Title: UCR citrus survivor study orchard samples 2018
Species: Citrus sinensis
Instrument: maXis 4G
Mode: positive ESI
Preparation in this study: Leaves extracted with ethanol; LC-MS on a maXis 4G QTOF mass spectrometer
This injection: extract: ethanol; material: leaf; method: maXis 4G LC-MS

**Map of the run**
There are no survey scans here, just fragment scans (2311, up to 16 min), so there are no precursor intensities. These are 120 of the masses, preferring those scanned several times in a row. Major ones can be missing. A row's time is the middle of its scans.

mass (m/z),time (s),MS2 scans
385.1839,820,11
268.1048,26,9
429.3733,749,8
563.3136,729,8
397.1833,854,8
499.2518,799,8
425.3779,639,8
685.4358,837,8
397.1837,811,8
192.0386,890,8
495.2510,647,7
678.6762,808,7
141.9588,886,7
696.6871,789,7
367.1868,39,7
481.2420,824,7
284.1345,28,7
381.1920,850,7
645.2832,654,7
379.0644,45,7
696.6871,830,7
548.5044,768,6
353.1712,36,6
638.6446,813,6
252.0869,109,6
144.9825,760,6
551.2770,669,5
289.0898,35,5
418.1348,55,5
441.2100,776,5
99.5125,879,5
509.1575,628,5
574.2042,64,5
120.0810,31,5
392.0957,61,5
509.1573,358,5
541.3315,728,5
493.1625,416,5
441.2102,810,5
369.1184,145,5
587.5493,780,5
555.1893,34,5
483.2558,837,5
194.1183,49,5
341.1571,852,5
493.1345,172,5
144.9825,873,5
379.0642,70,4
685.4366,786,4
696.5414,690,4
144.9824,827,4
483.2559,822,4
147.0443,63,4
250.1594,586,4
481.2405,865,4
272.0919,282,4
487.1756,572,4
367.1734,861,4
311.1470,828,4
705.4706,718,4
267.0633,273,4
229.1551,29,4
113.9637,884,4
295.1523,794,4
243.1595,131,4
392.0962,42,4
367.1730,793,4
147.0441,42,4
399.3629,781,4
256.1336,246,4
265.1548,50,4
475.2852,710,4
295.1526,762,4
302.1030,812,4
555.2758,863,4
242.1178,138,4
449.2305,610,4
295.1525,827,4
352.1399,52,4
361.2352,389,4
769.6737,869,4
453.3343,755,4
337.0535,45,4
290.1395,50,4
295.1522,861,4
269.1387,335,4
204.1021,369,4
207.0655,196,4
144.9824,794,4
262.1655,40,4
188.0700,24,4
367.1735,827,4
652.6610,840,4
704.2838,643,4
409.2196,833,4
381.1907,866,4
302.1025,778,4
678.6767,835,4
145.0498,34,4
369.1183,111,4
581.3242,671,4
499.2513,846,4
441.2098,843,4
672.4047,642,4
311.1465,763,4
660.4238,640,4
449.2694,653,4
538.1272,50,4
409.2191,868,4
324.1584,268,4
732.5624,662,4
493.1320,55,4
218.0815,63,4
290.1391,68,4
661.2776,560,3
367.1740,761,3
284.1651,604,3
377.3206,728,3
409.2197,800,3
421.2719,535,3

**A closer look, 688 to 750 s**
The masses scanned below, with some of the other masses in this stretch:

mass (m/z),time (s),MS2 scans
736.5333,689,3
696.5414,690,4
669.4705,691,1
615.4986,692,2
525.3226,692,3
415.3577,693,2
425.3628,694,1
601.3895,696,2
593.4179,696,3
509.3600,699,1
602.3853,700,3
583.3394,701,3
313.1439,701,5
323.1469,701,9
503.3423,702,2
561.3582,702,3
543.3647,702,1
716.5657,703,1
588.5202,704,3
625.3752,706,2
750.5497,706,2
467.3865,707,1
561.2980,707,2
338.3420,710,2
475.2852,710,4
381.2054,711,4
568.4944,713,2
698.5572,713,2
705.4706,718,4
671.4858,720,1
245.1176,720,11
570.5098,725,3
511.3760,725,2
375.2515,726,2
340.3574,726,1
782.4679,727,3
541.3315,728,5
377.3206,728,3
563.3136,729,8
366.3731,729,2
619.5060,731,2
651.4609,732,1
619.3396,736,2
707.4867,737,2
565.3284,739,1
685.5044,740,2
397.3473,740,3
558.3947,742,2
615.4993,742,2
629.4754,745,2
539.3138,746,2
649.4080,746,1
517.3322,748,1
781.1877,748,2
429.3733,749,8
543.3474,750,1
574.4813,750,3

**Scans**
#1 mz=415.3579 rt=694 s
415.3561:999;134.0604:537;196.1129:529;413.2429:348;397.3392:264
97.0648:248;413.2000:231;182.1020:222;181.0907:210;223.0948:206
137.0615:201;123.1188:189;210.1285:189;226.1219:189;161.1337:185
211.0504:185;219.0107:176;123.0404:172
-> Composition C28H47O2+; not identified further. This scan alone may not settle the call. Some main peaks are unassigned, so the spectrum may be mixed.

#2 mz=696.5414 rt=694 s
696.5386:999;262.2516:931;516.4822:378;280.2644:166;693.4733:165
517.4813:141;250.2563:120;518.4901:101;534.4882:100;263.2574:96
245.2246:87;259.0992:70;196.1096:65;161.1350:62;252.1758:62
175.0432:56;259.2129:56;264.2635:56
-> C40H74NO8+; most likely C40H73NO8 as [M+H]+. No structure assigned.

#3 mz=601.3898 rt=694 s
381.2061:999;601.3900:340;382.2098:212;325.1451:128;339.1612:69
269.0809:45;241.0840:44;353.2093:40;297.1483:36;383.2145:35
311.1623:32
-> Ion formula probably C39H53O5+. (p = 0.53).
Peaks: 269.0809 = C16H13O4+; 381.2061 = C24H29O4+; 601.3900 = C39H53O5+ (precursor)

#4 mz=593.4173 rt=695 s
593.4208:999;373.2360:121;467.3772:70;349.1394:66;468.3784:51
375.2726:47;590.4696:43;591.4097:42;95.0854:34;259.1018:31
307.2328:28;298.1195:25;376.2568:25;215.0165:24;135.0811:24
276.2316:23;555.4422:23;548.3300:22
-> Fragments with one fitting formula: 135.0811 C9H11O+, 95.0854 C7H11+. No confident formula. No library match.

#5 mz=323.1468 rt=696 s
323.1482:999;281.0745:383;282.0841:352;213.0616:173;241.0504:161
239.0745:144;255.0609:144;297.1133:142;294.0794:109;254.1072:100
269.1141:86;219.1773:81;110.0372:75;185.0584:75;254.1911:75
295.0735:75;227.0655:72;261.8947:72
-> Ion formula probably C15H24NaO6+. The call may need more than this one scan. Some main peaks are unassigned, so the spectrum may be mixed.

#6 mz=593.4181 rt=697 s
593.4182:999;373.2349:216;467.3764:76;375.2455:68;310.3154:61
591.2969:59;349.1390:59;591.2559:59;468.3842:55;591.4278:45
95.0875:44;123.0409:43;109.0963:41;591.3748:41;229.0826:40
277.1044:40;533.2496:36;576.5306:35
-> A weak lead: PA 28:0, C31H61O8P, [M+H]+.

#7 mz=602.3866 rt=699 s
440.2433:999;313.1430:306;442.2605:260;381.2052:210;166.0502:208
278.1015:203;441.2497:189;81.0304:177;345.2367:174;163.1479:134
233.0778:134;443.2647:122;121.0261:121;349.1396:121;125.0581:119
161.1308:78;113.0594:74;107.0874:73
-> Fragments with one fitting formula: 163.1479 C12H19+, 113.0594 C6H9O2+. No confident formula. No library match.

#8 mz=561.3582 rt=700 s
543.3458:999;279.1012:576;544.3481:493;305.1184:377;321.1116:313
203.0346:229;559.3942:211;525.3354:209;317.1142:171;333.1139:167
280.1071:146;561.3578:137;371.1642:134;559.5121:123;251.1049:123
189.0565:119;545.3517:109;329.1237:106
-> Ion formula probably C36H49O5+. (p = 0.60).
Peaks: 203.0346 = C11H7O4+; 279.1012 = C18H15O3+; 305.1184 = C20H17O3+; 321.1116 = C20H17O4+; 525.3354 = C36H45O3+ (loss of 2 H2O); 543.3458 = C36H47O4+ (loss of H2O); 561.3578 = C36H49O5+ (precursor)

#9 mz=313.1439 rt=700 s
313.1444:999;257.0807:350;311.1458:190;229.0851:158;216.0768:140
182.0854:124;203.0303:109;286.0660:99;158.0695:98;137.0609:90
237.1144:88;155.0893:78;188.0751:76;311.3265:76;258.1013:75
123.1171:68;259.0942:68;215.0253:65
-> C19H21O4+; most likely C19H20O4 as [M+H]+. No structure assigned.

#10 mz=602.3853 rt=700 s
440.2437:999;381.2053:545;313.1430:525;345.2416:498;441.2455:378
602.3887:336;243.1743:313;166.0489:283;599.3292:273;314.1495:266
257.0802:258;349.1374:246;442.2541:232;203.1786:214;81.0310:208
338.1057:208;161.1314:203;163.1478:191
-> Fragments with one fitting formula: 163.1478 C12H19+. No confident formula. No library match.

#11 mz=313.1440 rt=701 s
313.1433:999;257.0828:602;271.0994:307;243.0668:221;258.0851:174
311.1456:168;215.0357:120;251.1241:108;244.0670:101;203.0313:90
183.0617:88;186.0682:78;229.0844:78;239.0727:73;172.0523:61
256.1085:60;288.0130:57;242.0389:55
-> C19H21O4+; most likely C19H20O4 as [M+H]+. No structure assigned.

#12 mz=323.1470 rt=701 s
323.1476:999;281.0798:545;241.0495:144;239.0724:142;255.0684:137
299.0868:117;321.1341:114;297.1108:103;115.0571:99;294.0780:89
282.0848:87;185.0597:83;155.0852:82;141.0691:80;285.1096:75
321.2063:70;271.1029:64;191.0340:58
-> Fragments with one fitting formula: 155.0852 C12H11+. No confident formula. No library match.

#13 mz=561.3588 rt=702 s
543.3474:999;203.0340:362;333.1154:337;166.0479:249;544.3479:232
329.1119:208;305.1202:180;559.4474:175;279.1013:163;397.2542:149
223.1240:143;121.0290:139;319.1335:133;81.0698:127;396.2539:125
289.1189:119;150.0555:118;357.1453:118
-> Mass differences fit H2O to 543.3474. Fragments with one fitting formula: 81.0698 C6H9+. No confident formula. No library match.

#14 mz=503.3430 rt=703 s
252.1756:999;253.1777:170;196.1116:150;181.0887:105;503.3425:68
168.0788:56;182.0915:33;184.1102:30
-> Ion formula probably C36H43N2+. This scan alone may not settle the call. (p = 0.73).
Peaks: 181.0887 = C13H11N+•; 196.1116 = C14H14N+; 252.1756 = C18H22N+

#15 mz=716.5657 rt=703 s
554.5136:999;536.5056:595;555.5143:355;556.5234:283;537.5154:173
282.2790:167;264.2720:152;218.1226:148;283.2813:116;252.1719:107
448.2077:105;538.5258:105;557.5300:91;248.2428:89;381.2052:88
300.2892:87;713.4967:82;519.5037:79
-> Composition C40H78NO9+; not identified further. This scan alone may not settle the call. (p = 0.92).
Peaks: 252.1719 = C15H24O3+•; 282.2790 = C18H36NO+; 300.2892 = C18H38NO2+; 536.5056 = C34H66NO3+; 554.5136 = C34H68NO4+; 556.5234 = C38H68O2+•; 557.5300 = C38H69O2+

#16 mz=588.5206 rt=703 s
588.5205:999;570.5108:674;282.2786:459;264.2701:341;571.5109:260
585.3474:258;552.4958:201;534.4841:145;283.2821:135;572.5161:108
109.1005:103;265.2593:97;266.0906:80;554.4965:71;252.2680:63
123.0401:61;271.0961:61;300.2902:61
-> Ion formula probably C34H70NO6+. This scan alone may not settle the call.

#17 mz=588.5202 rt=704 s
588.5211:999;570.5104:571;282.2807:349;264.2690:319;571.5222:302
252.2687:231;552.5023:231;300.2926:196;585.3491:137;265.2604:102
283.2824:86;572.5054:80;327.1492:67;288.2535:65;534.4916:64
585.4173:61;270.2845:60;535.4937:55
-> Ion formula probably C34H70NO6+. This scan alone may not settle the call.

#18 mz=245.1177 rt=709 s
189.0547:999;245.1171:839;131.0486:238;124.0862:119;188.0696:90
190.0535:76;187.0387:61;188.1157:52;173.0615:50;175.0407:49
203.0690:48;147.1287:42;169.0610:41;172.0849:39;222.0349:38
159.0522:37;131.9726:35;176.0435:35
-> Tentatively Osthole, COc1ccc2ccc(=O)oc2c1CC=C(C)C (C15H16O3, [M+H]+). (p = 0.57). Class: Coumarins and derivatives.
Peaks: 131.0486 = C9H7O+; 187.0387 = C11H7O3+ (loss of C4H10); 189.0547 = C11H9O3+ (loss of C4H8); 245.1171 = C15H17O3+ (precursor)
Structure candidates for C15H16O3 [M+H]+, most likely first: Osthole, COc1ccc2ccc(=O)oc2c1CC=C(C)C 0.57; 7-methoxy-8-pent-2-enylchromen-2-one, CCC=CCc1c(OC)ccc2ccc(=O)oc12 0.06; something else 0.37

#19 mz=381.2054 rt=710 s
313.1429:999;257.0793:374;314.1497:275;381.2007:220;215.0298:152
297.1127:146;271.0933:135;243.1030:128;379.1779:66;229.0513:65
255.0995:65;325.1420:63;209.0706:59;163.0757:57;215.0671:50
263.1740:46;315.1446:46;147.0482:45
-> Ion formula probably C22H30NaO4+. This scan alone may not settle the call.

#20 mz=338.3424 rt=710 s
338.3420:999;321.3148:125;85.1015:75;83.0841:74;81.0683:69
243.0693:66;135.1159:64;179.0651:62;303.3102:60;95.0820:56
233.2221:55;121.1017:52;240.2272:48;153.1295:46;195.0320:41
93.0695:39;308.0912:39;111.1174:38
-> Composition C22H44NO+; not identified further.

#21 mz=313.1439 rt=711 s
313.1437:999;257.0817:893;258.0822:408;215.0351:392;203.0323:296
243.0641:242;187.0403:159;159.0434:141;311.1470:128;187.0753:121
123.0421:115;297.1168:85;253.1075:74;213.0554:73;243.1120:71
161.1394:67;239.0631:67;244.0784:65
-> C19H21O4+; most likely C19H20O4 as [M+H]+. No structure assigned.

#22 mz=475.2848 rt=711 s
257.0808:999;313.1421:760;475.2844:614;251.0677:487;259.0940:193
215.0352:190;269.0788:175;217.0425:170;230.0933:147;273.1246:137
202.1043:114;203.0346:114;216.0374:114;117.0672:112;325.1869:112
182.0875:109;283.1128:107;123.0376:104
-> No confident formula. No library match.

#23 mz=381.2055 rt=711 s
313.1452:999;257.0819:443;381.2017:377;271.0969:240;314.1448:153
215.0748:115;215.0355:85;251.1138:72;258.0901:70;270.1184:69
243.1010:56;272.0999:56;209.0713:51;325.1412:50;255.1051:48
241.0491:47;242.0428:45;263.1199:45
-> Ion formula probably C22H30NaO4+. This scan alone may not settle the call.

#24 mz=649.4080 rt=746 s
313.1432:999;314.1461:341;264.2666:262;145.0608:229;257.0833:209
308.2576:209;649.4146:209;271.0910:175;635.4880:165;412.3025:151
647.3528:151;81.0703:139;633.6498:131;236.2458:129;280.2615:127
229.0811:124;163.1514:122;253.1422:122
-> Fragments with one fitting formula: 145.0608 C5H9N2O3+, 81.0703 C6H9+. No confident formula. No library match.

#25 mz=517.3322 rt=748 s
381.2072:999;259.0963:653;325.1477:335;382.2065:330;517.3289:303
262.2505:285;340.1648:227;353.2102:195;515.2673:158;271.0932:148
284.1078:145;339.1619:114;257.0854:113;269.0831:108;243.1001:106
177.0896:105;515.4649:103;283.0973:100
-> Ion formula probably C34H45O4+. This scan alone may not settle the call.

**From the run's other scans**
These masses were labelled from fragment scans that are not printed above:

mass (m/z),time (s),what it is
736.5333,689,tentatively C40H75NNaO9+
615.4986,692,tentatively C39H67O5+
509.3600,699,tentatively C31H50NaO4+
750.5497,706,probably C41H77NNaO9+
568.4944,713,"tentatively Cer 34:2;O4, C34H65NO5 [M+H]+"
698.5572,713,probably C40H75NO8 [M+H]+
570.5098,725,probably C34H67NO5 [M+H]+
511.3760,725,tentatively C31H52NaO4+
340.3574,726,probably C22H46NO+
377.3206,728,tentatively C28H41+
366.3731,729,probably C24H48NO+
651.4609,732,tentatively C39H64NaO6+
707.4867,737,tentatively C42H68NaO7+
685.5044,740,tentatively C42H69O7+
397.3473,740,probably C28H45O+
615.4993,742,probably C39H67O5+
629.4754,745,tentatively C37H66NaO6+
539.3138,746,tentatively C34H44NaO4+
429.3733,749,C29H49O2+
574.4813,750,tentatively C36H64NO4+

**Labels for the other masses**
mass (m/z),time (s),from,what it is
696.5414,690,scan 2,probably C40H73NO8 [M+H]+
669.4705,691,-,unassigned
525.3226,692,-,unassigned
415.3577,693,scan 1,probably C28H47O2+ (the spectrum may be mixed)
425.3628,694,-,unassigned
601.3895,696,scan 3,tentatively C39H53O5+
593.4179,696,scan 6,"tentatively PA 28:0, C31H61O8P [M+H]+"
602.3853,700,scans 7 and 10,unassigned
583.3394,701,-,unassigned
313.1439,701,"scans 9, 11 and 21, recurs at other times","probably C19H20O4 [M+H]+ (perhaps background, or a peak's tail)"
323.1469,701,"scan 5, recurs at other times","tentatively C15H24NaO6+ (the spectrum may be mixed) (perhaps background, or a peak's tail)"
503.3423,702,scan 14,tentatively C36H43N2+
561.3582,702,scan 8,tentatively C36H49O5+
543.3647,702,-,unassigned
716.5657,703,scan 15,probably C40H78NO9+
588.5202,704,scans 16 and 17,tentatively C34H70NO6+
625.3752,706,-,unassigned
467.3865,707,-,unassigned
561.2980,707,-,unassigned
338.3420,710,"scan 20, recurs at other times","probably C22H44NO+ (perhaps background, or a peak's tail)"
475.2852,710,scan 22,unassigned
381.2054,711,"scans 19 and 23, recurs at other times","tentatively C22H30NaO4+ (perhaps background, or a peak's tail)"
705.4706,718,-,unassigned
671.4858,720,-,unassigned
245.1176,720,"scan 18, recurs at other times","tentatively Osthole, C15H16O3 [M+H]+ (perhaps background, or a peak's tail)"
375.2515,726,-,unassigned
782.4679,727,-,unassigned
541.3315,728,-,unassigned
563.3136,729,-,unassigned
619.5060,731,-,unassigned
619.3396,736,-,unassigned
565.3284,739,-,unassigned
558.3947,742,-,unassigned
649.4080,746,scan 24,unassigned
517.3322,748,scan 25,tentatively C34H45O4+
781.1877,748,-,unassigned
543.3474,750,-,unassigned